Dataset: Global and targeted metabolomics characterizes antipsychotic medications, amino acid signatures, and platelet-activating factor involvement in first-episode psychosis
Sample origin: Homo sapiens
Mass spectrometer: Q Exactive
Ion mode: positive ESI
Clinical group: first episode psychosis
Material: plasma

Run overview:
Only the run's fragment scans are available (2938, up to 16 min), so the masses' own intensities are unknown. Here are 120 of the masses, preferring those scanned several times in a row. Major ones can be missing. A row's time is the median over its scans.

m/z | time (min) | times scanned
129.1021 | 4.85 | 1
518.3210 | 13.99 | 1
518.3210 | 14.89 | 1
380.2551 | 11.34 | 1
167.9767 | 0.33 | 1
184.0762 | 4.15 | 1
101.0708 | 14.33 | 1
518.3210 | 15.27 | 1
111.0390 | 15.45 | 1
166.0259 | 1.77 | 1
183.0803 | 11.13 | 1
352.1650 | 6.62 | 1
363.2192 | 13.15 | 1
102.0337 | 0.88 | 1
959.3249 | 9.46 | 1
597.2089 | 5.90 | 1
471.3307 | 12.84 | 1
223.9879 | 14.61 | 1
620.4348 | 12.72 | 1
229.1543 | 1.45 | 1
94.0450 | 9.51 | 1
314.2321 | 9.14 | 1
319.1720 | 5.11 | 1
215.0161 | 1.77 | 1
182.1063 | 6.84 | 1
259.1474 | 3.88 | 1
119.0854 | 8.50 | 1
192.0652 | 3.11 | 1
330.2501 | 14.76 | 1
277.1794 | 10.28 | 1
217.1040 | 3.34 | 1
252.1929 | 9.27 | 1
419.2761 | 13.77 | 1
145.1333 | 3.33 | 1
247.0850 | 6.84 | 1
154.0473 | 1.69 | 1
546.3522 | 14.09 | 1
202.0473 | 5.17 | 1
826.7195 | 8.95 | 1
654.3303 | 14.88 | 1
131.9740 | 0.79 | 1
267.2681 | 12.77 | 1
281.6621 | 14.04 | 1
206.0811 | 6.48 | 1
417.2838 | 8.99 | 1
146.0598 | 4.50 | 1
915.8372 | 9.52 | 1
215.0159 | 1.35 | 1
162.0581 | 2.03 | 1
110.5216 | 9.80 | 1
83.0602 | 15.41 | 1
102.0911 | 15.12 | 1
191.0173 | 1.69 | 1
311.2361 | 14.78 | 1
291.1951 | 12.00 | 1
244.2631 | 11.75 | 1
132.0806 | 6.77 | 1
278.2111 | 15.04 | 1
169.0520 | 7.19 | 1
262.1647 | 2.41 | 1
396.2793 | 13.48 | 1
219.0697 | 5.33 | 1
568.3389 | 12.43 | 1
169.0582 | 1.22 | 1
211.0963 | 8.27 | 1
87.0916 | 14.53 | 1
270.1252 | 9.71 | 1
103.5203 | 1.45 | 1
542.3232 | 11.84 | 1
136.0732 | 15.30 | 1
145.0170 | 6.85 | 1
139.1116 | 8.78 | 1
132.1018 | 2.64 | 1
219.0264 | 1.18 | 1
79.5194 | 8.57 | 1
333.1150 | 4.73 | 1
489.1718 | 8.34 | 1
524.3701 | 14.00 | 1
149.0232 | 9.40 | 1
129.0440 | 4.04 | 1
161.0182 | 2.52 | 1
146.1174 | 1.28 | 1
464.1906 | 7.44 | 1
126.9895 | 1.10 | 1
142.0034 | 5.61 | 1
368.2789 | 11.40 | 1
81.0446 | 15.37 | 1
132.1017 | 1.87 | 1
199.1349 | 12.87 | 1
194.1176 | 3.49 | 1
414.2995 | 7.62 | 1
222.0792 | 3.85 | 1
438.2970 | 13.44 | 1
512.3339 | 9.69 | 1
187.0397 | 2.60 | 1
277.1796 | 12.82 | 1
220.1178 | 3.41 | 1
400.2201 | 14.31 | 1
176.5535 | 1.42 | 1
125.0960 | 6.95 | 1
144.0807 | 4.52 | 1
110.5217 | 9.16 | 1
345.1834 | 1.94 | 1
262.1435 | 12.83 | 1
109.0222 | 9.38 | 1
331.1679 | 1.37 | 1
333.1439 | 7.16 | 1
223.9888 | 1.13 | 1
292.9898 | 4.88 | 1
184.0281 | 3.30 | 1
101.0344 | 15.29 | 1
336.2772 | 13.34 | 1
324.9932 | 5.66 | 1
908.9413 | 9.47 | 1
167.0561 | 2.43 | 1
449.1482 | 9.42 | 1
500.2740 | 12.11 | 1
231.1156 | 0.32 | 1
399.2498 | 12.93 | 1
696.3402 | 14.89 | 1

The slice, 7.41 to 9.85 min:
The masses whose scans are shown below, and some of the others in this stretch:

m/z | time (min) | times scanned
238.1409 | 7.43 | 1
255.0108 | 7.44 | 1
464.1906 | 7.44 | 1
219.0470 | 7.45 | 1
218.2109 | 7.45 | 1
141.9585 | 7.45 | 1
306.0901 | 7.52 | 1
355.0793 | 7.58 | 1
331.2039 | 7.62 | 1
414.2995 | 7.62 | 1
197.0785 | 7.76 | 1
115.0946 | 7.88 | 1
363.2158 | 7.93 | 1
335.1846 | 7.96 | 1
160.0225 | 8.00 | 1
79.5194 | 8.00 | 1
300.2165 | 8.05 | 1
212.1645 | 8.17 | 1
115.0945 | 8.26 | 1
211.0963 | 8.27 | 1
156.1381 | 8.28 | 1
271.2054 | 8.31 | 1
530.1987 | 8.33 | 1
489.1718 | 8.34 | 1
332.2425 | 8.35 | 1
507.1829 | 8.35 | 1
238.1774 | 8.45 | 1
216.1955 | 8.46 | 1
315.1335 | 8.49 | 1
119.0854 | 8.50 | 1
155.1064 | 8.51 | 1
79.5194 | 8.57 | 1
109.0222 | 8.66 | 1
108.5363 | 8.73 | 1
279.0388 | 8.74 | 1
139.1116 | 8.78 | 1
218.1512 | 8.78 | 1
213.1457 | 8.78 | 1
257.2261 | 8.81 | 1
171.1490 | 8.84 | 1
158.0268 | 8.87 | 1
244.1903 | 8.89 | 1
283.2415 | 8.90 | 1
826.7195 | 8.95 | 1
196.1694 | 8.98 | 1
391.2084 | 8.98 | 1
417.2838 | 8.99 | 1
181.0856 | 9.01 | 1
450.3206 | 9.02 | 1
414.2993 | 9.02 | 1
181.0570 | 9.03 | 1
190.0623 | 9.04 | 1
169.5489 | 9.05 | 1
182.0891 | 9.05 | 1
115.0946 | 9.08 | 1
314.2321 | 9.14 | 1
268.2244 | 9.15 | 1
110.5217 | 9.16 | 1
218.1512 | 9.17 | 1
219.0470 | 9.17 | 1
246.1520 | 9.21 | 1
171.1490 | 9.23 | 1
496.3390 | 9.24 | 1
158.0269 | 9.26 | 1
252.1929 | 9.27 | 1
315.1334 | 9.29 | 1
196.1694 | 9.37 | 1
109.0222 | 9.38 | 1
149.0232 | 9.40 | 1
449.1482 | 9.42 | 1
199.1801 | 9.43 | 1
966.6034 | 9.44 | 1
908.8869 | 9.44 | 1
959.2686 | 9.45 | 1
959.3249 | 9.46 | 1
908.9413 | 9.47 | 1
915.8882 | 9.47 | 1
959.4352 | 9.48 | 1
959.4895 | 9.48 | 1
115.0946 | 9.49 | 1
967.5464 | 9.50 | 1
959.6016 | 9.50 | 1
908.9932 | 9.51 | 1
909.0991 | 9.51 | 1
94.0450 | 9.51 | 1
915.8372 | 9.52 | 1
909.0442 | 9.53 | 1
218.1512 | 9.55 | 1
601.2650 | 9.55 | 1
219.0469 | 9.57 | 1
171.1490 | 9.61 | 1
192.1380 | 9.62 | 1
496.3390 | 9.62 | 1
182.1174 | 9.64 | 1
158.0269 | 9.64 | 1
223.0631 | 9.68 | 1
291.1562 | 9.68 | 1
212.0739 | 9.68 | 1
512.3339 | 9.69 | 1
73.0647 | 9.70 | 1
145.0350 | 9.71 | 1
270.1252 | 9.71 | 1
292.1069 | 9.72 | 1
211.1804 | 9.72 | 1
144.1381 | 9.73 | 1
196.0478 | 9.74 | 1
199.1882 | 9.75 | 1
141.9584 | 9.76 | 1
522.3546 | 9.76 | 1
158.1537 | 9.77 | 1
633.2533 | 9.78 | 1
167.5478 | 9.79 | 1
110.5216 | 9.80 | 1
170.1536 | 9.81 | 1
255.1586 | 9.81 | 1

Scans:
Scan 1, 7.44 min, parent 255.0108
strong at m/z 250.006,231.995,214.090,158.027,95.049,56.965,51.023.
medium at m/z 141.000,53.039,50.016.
Small ions: 53.039 C4H5+, 51.023 C4H3+. Formula: undetermined. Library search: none.

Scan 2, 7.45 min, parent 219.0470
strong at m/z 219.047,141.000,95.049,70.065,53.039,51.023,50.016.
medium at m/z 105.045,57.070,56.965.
Losses from the precursor: C6H6 to 141.000. Small ions: 95.049 C6H7O+, 53.039 C4H5+, 51.023 C4H3+. Formula: undetermined. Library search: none.

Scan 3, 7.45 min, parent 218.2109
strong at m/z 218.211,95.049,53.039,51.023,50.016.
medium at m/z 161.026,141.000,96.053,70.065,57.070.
Best ion formula, uncertain: C12H28NO2+.

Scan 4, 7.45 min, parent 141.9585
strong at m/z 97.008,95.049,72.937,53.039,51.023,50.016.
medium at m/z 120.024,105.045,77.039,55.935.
Probably not a sample metabolite as such: iron adduct ion, FeC3H4NO2+. Estimated probability 0.97.

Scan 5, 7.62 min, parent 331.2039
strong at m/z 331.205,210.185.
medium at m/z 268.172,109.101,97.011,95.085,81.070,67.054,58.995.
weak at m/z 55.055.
C16H31N2O3S+; most likely C16H30N2O3S as [M+H]+. No structure assigned. Estimated probability 0.79.
Peak formulas, by exact mass: 55.055 C4H7+; 58.995 C2H3S+; 67.054 C5H7+; 81.070 C6H9+; 95.085 C7H11+; 97.011 C5H5S+; 109.101 C8H13+; 210.185 C13H24NO+; 268.172 C15H26NOS+; 331.205 precursor

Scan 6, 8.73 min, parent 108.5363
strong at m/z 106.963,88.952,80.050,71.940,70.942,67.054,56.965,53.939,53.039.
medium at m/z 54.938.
Formula: undetermined. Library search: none.

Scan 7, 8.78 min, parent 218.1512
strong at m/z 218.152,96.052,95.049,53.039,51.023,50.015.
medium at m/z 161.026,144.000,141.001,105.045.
Composition C12H21NNaO+; not identified further. Another ion of the same compound would help confirm this. Estimated probability 0.96.
Peak formulas, by exact mass: 50.015 C4H2+•; 51.023 C4H3+; 53.039 C4H5+; 95.049 C6H7O+; 218.152 precursor

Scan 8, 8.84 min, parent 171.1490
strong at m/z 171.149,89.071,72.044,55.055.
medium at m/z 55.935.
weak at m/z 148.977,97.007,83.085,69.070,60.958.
C9H19N2O+; most likely C9H18N2O as [M+H]+. No structure assigned. Estimated probability 0.94.
Peak formulas, by exact mass: 55.055 C4H7+; 69.070 C5H9+; 72.044 C3H6NO+; 83.085 C6H11+; 89.071 C3H9N2O+; 171.149 precursor
Structure candidates for C9H18N2O [M+H]+, most likely first: 0.30 3-Cyclohexyl-1,1-dimethylurea, CN(C)C(=O)NC1CCCCC1; 0.03 N,N,4,4,6-pentamethyl-5,6-dihydro-1,3-oxazin-2-amine, CC1CC(C)(C)N=C(N(C)C)O1; 0.67 not listed

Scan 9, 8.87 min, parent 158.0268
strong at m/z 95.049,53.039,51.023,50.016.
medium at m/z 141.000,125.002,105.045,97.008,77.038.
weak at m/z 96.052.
Tentative: Benzenesulfonamide (C6H7NO2S, [M+H]+), O=S(N)(=O)c1ccccc1, or a close isomer.
Peak formulas, by exact mass: 50.016 C4H2+•; 51.023 C4H3+; 53.039 C4H5+; 77.038 C6H5+; 95.049 C6H7O+

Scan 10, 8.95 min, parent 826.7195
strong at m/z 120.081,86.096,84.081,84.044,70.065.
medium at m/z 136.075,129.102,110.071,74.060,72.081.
Small ions: 129.102 C6H13N2O+, 120.081 C8H10N+, 110.071 C5H8N3+, 86.096 C5H12N+, 84.081 C5H10N+, 84.044 C4H6NO+, 74.060 C3H8NO+, 72.081 C4H10N+, 70.065 C4H8N+. Possible markers: 120.081 (phenylalanine immonium), 110.071 (histidine immonium), 86.096 (leucine or isoleucine immonium). Formula: undetermined. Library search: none.

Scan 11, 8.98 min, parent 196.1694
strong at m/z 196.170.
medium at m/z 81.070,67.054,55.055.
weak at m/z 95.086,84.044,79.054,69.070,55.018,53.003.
C12H22NO+; most likely C12H21NO as [M+H]+. No structure assigned. Estimated probability 0.75.
Peak formulas, by exact mass: 53.003 C3HO+; 55.018 C3H3O+; 55.055 C4H7+; 67.054 C5H7+; 69.070 C5H9+; 79.054 C6H7+; 81.070 C6H9+; 84.044 C4H6NO+; 95.086 C7H11+; 196.170 precursor
Structure candidates for C12H21NO [M+H]+, most likely first: 0.17 5-[(E)-oct-1-enyl]pyrrolidin-2-one, CCCCCCC=CC1CCC(=O)N1; 0.83 not listed

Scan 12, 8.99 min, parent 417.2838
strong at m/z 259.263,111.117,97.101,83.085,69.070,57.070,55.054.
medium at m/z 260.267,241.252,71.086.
Best ion formula, uncertain: C22H41O7+. Estimated probability 0.58.
Peak formulas, by exact mass: 55.054 C4H7+; 57.070 C4H9+; 69.070 C5H9+; 71.086 C5H11+; 83.085 C6H11+; 97.101 C7H13+; 111.117 C8H15+; 241.252 C16H33O+; 259.263 C16H35O2+

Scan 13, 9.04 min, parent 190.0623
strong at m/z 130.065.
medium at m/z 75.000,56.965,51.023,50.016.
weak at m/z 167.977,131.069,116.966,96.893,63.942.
Small ions: 51.023 C4H3+. Ranked ion formulas (unconfirmed): C12H9NNa+, score 0.09. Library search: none.

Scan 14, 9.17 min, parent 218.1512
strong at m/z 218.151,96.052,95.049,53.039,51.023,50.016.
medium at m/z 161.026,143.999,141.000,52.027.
Composition C12H21NNaO+; not identified further. Another ion of the same compound would help confirm this. Estimated probability 0.97.
Peak formulas, by exact mass: 50.016 C4H2+•; 51.023 C4H3+; 53.039 C4H5+; 95.049 C6H7O+; 218.151 precursor

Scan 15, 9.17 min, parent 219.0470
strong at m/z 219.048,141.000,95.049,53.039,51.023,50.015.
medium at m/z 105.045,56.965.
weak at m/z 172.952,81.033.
[M+H]+ of C12H10O2S: Diphenylsulfone, O=S(=O)(c1ccccc1)c1ccccc1. Estimated probability 0.92.
Peak formulas, by exact mass: 50.015 C4H2+•; 51.023 C4H3+; 53.039 C4H5+; 81.033 C5H5O+; 95.049 C6H7O+; 141.000 C6H5O2S+; 219.048 precursor
Structure candidates for C12H10O2S [M+H]+, most likely first: 0.92 Diphenylsulfone, O=S(=O)(c1ccccc1)c1ccccc1; 0.08 not listed

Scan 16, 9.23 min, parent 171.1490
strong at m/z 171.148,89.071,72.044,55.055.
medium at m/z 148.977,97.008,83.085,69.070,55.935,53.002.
C9H19N2O+; most likely C9H18N2O as [M+H]+. No structure assigned. Estimated probability 0.95.
Peak formulas, by exact mass: 53.002 C3HO+; 55.055 C4H7+; 69.070 C5H9+; 72.044 C3H6NO+; 83.085 C6H11+; 89.071 C3H9N2O+; 171.148 precursor
Structure candidates for C9H18N2O [M+H]+, most likely first: 0.31 3-Cyclohexyl-1,1-dimethylurea, CN(C)C(=O)NC1CCCCC1; 0.03 N,N,4,4,6-pentamethyl-5,6-dihydro-1,3-oxazin-2-amine, CC1CC(C)(C)N=C(N(C)C)O1; 0.66 not listed

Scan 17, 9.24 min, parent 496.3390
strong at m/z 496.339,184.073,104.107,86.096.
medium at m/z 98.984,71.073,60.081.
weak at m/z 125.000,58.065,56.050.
LPC 16:0, C24H50NO7P, [M+H]+; lysophosphatidylcholine by its class-specific fragments.
Peak formulas, by exact mass: 56.050 C3H6N+; 58.065 C3H8N+; 60.081 C3H10N+; 86.096 C5H12N+; 98.984 H4O4P+; 104.107 C5H14NO+; 125.000 C2H6O4P+; 184.073 C5H15NO4P+; 496.339 precursor

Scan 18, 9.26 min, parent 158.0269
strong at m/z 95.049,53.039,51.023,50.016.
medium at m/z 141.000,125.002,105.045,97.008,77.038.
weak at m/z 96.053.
Formula C6H7NO2S, ion [M+H]+. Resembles Benzenesulfonamide (NS(=O)(=O)c1ccccc1) but not peak for peak; possibly an isomer.
Peak formulas, by exact mass: 50.016 C4H2+•; 51.023 C4H3+; 53.039 C4H5+; 77.038 C6H5+; 95.049 C6H7O+

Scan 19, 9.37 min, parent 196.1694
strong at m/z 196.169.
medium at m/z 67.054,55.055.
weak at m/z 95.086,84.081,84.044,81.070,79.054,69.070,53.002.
C12H22NO+; most likely C12H21NO as [M+H]+. No structure assigned. Estimated probability 0.75.
Peak formulas, by exact mass: 53.002 C3HO+; 55.055 C4H7+; 67.054 C5H7+; 69.070 C5H9+; 79.054 C6H7+; 81.070 C6H9+; 84.044 C4H6NO+; 84.081 C5H10N+; 95.086 C7H11+; 196.169 precursor
Structure candidates for C12H21NO [M+H]+, most likely first: 0.16 5-[(E)-oct-1-enyl]pyrrolidin-2-one, CCCCCCC=CC1CCC(=O)N1; 0.84 not listed

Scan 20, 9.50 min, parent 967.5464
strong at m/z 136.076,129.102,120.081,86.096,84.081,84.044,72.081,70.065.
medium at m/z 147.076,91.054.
Small ions: 147.076 C5H11N2O3+, 136.076 C8H10NO+, 129.102 C6H13N2O+, 120.081 C8H10N+, 91.054 C7H7+, 86.096 C5H12N+, 84.081 C5H10N+, 84.044 C4H6NO+, 72.081 C4H10N+, 70.065 C4H8N+. Possible markers: 136.076 (tyrosine immonium), 120.081 (phenylalanine immonium), 91.054 (benzyl or tropylium). Formula: undetermined. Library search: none.

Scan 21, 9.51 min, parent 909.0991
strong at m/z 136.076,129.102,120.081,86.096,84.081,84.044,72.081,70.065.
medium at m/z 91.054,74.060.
Small ions: 136.076 C8H10NO+, 129.102 C6H13N2O+, 120.081 C8H10N+, 91.054 C7H7+, 86.096 C5H12N+, 84.081 C5H10N+, 84.044 C4H6NO+, 74.060 C3H8NO+, 72.081 C4H10N+, 70.065 C4H8N+. Possible markers: 136.076 (tyrosine immonium), 120.081 (phenylalanine immonium), 91.054 (benzyl or tropylium). Formula: undetermined. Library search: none.

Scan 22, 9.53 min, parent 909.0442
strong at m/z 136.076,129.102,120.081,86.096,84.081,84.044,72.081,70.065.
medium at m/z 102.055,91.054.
Small ions: 136.076 C8H10NO+, 129.102 C6H13N2O+, 120.081 C8H10N+, 102.055 C4H8NO2+, 91.054 C7H7+, 86.096 C5H12N+, 84.081 C5H10N+, 84.044 C4H6NO+, 72.081 C4H10N+, 70.065 C4H8N+. Possible markers: 136.076 (tyrosine immonium), 120.081 (phenylalanine immonium), 91.054 (benzyl or tropylium). Formula: undetermined. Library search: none.

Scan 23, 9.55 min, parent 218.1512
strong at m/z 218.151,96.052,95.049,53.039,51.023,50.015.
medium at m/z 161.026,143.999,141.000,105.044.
Composition C12H21NNaO+; not identified further. Another ion of the same compound would help confirm this. Estimated probability 0.93.
Peak formulas, by exact mass: 50.015 C4H2+•; 51.023 C4H3+; 53.039 C4H5+; 95.049 C6H7O+; 218.151 precursor

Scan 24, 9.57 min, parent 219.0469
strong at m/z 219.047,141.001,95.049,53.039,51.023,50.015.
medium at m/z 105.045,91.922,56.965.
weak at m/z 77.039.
[M+H]+ of C12H10O2S: Diphenylsulfone, O=S(=O)(c1ccccc1)c1ccccc1. Estimated probability 0.92.
Peak formulas, by exact mass: 50.015 C4H2+•; 51.023 C4H3+; 53.039 C4H5+; 77.039 C6H5+ phenyl; 95.049 C6H7O+; 141.001 C6H5O2S+; 219.047 precursor
Structure candidates for C12H10O2S [M+H]+, most likely first: 0.92 Diphenylsulfone, O=S(=O)(c1ccccc1)c1ccccc1; 0.08 not listed

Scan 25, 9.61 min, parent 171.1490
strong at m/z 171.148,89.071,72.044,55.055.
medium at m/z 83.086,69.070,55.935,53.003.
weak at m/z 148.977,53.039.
C9H19N2O+; most likely C9H18N2O as [M+H]+. No structure assigned. Estimated probability 0.94.
Peak formulas, by exact mass: 53.003 C3HO+; 53.039 C4H5+; 55.055 C4H7+; 69.070 C5H9+; 72.044 C3H6NO+; 83.086 C6H11+; 89.071 C3H9N2O+; 171.148 precursor
Structure candidates for C9H18N2O [M+H]+, most likely first: 0.31 3-Cyclohexyl-1,1-dimethylurea, CN(C)C(=O)NC1CCCCC1; 0.03 N,N,4,4,6-pentamethyl-5,6-dihydro-1,3-oxazin-2-amine, CC1CC(C)(C)N=C(N(C)C)O1; 0.66 not listed

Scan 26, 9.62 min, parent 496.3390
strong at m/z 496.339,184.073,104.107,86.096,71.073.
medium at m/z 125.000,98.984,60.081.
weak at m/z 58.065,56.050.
Fragments are those of a lysophosphatidylcholine. Mass fits LPC 16:0, C24H50NO7P, as [M+H]+.
Peak formulas, by exact mass: 56.050 C3H6N+; 58.065 C3H8N+; 60.081 C3H10N+; 86.096 C5H12N+; 98.984 H4O4P+; 104.107 C5H14NO+; 125.000 C2H6O4P+; 184.073 C5H15NO4P+; 496.339 precursor

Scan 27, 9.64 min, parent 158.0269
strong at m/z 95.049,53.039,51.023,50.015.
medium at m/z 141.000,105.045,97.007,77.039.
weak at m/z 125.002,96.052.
Formula C6H7NO2S, ion [M+H]+. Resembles Benzenesulfonamide (O=S(N)(=O)c1ccccc1) but not peak for peak; possibly an isomer.
Peak formulas, by exact mass: 50.015 C4H2+•; 51.023 C4H3+; 53.039 C4H5+; 77.039 C6H5+; 95.049 C6H7O+

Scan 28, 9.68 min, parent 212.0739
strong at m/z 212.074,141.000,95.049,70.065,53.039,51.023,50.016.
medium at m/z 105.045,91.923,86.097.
Best ion formula, uncertain: C10H14NO2S+. Estimated probability 0.54.
Peak formulas, by exact mass: 50.016 C4H2+•; 51.023 C4H3+; 53.039 C4H5+; 70.065 C4H8N+; 95.049 C6H7O+; 141.000 C6H5O2S+; 212.074 precursor
Structure candidates for C10H13NO2S [M+H]+, most likely first: 0.44 1-(benzenesulfonyl)pyrrolidine, O=S(=O)(c1ccccc1)N1CCCC1; 0.56 not listed

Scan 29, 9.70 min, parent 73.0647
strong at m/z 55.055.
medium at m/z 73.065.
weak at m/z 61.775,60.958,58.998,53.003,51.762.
C4H9O+; most likely C4H8O as [M+H]+. No structure assigned. Estimated probability 0.95.
Peak formulas, by exact mass: 55.055 C4H7+; 73.065 precursor
Structure candidates for C4H8O [M+H]+, most likely first: 0.34 Tetrahydrofuran, C1CCOC1; 0.08 Butanone, CCC(C)=O; 0.06 2-methylpropanal, CC(C)C=O; 0.03 Cyclobutanol, OC1CCC1; 0.49 not listed

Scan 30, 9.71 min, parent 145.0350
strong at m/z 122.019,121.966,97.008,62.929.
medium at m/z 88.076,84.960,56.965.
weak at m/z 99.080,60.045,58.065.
Formula: undetermined. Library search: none.

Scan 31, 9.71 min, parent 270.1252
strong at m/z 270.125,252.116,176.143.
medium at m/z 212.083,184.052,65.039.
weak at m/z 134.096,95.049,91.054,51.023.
Tentatively CCc1cccc(C)c1N(C(=O)CCl)C(C)CO (C14H20ClNO2, [M+H]+). Estimated probability 0.55. Likely class: Benzene and substituted derivatives.
Peak formulas, by exact mass: 51.023 C4H3+; 65.039 C5H5+; 91.054 C7H7+; 95.049 C6H7O+; 134.096 C9H12N+; 176.143 C12H18N+; 184.052 C9H11ClNO+; 212.083 C11H15ClNO+; 252.116 C14H19ClNO+; 270.125 precursor
Structure candidates for C14H20ClNO2 [M+H]+, most likely first: 0.55 CCc1cccc(C)c1N(C(=O)CCl)C(C)CO; 0.45 not listed

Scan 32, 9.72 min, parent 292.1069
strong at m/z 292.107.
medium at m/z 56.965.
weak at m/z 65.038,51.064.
Elutes with scan 31, and the two masses fit one molecule, C14H20ClNO2, as [M+H]+ there and [M+Na]+ here. So this ion is probably C14H20ClNNaO2+.

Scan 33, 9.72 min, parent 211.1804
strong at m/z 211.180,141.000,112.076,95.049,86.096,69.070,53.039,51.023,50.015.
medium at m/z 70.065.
Tentatively N-cyclohexylpiperidine-1-carboxamide, O=C(NC1CCCCC1)N1CCCCC1 (C12H22N2O, [M+H]+). A better scan would help confirm this. Estimated probability 0.67.
Peak formulas, by exact mass: 50.015 C4H2+•; 51.023 C4H3+; 53.039 C4H5+; 69.070 C5H9+; 70.065 C4H8N+; 86.096 C5H12N+; 95.049 C6H7O+; 112.076 C6H10NO+; 211.180 precursor
Structure candidates for C12H22N2O [M+H]+, most likely first: 0.67 N-cyclohexylpiperidine-1-carboxamide, O=C(NC1CCCCC1)N1CCCCC1; 0.33 not listed

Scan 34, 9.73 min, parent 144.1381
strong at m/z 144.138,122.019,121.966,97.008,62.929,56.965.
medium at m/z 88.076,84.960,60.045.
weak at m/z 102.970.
C8H18NO+; most likely C8H17NO as [M+H]+. No structure assigned. Much of the strong signal is not assigned to this ion.

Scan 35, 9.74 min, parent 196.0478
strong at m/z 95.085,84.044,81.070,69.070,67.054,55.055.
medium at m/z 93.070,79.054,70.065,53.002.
Small ions: 84.044 C4H6NO+. Possible markers: 84.044 (glutamate or glutamine fragment). Formula: undetermined. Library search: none.

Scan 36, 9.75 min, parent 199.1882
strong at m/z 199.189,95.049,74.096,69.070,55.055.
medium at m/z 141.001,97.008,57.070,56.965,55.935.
C12H24NO+; most likely C12H23NO as [M+H]+. No structure assigned. What was isolated is the M+1 isotope of that ion. Estimated probability 0.92.

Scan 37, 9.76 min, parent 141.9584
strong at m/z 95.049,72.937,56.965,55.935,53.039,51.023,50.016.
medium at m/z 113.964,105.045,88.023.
Probably not a sample metabolite as such: iron adduct ion, FeC3H4NO2+. Estimated probability 0.97.

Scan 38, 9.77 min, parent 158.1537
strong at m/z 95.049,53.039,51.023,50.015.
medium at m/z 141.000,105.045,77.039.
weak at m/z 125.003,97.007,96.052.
Best ion formula, uncertain: C9H20NO+. This spectrum alone may not be enough to confirm it. Much of the strong signal is not assigned to this ion.

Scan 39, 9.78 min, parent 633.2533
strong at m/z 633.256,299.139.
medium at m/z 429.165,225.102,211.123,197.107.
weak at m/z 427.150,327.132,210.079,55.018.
Best ion formula, uncertain: C33H37N4O9+. This spectrum alone may not be enough to confirm it. Estimated probability 0.64.
Peak formulas, by exact mass: 55.018 C3H3O+; 197.107 C13H13N2+; 211.123 C14H15N2+; 225.102 C14H13N2O+; 299.139 C17H19N2O3+; 427.150 C22H23N2O7+; 429.165 C22H25N2O7+; 633.256 precursor

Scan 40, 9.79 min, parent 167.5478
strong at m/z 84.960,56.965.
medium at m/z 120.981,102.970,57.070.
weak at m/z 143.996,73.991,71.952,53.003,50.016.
Reads as inorganic or metal-containing ion. Estimated probability 0.80.

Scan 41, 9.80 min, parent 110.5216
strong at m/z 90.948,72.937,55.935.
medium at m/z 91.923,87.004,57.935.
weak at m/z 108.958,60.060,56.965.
Reads as inorganic or metal-containing ion. Estimated probability 0.80.

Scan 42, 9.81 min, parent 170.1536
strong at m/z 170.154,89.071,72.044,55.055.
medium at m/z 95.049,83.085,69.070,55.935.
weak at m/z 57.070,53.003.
C10H20NO+; most likely C10H19NO as [M+H]+. No structure assigned. Estimated probability 0.80.
Peak formulas, by exact mass: 53.003 C3HO+; 55.055 C4H7+; 57.070 C4H9+; 69.070 C5H9+; 72.044 C3H6NO+; 83.085 C6H11+; 170.154 precursor

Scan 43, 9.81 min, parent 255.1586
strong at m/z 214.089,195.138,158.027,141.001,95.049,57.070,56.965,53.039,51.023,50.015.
C14H23O4+; most likely C14H22O4 as [M+H]+. No structure assigned. Estimated probability 0.79.
Peak formulas, by exact mass: 50.015 C4H2+•; 51.023 C4H3+; 53.039 C4H5+; 57.070 C4H9+; 95.049 C6H7O+; 195.138 C12H19O2+

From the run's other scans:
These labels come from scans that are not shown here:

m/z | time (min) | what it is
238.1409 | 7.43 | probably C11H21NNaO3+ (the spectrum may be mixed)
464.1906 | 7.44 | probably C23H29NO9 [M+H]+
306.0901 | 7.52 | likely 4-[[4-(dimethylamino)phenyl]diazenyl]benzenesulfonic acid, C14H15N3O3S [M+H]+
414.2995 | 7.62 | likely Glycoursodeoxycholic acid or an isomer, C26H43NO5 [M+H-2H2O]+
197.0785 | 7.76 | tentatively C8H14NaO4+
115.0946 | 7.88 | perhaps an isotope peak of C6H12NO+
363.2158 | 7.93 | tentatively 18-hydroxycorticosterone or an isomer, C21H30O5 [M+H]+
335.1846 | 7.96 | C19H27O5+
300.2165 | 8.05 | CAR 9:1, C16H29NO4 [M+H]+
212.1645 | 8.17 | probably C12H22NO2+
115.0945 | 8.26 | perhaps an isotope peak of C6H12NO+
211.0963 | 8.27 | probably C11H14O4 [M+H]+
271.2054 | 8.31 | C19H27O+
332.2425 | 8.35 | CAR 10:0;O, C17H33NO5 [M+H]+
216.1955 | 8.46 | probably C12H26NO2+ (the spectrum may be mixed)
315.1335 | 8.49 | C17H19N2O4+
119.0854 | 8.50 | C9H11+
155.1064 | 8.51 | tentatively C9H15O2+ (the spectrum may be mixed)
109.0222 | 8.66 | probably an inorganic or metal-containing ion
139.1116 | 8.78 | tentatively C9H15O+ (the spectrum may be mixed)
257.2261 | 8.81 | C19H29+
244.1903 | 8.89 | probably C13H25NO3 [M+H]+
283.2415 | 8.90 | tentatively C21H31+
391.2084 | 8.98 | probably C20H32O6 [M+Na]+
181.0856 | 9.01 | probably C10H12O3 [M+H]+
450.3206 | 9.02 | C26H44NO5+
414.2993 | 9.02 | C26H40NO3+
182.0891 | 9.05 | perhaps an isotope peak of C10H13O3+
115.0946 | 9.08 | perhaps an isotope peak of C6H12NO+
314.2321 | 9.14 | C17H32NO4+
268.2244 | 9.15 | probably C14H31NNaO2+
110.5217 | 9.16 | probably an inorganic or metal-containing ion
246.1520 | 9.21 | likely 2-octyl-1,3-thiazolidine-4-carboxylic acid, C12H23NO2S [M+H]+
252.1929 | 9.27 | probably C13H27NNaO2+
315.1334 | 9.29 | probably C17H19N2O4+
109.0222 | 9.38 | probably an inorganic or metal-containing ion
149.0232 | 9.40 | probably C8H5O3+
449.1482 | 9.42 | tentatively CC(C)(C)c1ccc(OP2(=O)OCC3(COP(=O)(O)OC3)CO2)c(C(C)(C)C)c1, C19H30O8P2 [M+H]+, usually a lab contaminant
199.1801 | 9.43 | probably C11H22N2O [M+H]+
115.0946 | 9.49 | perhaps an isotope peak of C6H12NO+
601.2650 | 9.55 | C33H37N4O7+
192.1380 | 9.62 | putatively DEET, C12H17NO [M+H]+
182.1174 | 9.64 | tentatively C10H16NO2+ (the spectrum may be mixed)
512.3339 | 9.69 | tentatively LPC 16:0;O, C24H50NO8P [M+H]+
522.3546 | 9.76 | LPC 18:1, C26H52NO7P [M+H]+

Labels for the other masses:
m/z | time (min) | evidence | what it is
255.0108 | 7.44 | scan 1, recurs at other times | no label (perhaps background, or a peak's tail)
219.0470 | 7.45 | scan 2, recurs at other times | no label (perhaps background, or a peak's tail)
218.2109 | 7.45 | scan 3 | tentatively C12H28NO2+
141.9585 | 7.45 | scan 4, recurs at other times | probably an iron adduct ion (perhaps background, or a peak's tail)
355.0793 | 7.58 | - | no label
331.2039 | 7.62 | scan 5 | probably C16H30N2O3S [M+H]+
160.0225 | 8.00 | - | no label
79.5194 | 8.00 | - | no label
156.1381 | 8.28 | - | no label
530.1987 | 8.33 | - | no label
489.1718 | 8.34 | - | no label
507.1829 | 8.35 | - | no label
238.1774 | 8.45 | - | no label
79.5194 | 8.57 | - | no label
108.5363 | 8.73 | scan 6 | no label
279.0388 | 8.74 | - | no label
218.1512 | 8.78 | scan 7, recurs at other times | probably C12H21NNaO+ (perhaps background, or a peak's tail)
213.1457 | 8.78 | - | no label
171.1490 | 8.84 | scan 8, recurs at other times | probably C9H18N2O [M+H]+ (perhaps background, or a peak's tail)
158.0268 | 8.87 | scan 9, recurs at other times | tentatively Benzenesulfonamide or an isomer, C6H7NO2S [M+H]+ (perhaps background, or a peak's tail)
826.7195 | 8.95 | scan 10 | no label
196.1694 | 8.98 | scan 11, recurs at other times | probably C12H21NO [M+H]+ (perhaps background, or a peak's tail)
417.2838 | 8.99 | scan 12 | tentatively C22H41O7+
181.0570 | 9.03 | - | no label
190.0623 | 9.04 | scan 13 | no label
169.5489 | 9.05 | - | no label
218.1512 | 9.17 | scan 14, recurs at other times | probably C12H21NNaO+ (perhaps background, or a peak's tail)
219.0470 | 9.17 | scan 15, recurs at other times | Diphenylsulfone, C12H10O2S [M+H]+, usually a lab contaminant (perhaps background, or a peak's tail)
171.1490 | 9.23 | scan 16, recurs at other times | probably C9H18N2O [M+H]+ (perhaps background, or a peak's tail)
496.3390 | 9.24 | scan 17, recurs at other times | LPC 16:0, C24H50NO7P [M+H]+ (perhaps background, or a peak's tail)
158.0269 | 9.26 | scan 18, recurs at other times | tentatively Benzenesulfonamide or an isomer, C6H7NO2S [M+H]+ (perhaps background, or a peak's tail)
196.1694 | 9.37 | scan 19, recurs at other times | probably C12H21NO [M+H]+ (perhaps background, or a peak's tail)
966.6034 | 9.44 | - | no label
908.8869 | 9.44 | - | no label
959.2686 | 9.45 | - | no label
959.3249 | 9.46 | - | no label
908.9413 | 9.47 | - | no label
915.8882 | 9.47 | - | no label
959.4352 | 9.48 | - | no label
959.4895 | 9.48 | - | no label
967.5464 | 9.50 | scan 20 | no label
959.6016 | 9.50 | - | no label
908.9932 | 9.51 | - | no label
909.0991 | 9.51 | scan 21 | no label
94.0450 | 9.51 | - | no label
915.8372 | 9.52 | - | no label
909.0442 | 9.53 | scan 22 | no label
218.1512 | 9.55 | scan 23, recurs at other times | probably C12H21NNaO+ (perhaps background, or a peak's tail)
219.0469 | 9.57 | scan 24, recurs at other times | Diphenylsulfone, C12H10O2S [M+H]+, usually a lab contaminant (perhaps background, or a peak's tail)
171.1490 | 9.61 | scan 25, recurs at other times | probably C9H18N2O [M+H]+ (perhaps background, or a peak's tail)
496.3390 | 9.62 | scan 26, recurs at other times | LPC 16:0, C24H50NO7P [M+H]+ (perhaps background, or a peak's tail)
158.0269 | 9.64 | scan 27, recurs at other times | tentatively Benzenesulfonamide or an isomer, C6H7NO2S [M+H]+ (perhaps background, or a peak's tail)
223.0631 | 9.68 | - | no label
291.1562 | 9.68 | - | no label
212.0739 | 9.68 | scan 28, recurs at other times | tentatively C10H14NO2S+ (perhaps background, or a peak's tail)
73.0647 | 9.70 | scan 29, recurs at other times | probably C4H8O [M+H]+ (perhaps background, or a peak's tail)
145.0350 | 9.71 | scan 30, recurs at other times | no label (perhaps background, or a peak's tail)
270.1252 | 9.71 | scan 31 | tentatively CCc1cccc(C)c1N(C(=O)CCl)C(C)CO, C14H20ClNO2 [M+H]+
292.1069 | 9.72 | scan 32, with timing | probably [M+Na]+ of the molecule that gives 270.1252 (tentatively CCc1cccc(C)c1N(C(=O)CCl)C(C)CO)
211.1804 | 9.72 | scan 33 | tentatively N-cyclohexylpiperidine-1-carboxamide, C12H22N2O [M+H]+, usually a lab contaminant
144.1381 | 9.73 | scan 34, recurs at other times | probably C8H17NO [M+H]+ (the spectrum may be mixed) (perhaps background, or a peak's tail)
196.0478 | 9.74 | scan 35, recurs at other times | no label (perhaps background, or a peak's tail)
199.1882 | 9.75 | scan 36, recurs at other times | perhaps an isotope peak of C12H24NO+ (perhaps background, or a peak's tail)
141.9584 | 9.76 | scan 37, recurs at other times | probably an iron adduct ion (perhaps background, or a peak's tail)
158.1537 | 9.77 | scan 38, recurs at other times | tentatively C9H20NO+ (the spectrum may be mixed) (perhaps background, or a peak's tail)
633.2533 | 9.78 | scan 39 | tentatively C33H37N4O9+
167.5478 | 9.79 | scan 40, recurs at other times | probably an inorganic or metal-containing ion (perhaps background, or a peak's tail)
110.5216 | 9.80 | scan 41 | probably an inorganic or metal-containing ion
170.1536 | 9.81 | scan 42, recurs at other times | probably C10H19NO [M+H]+ (perhaps background, or a peak's tail)
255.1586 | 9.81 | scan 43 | probably C14H22O4 [M+H]+

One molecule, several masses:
- At 9.71 min, 2 masses probably come from one molecule, tentatively CCc1cccc(C)c1N(C(=O)CCl)C(C)CO (C14H20ClNO2): 270.1252 [M+H]+ and 292.1069 [M+Na]+.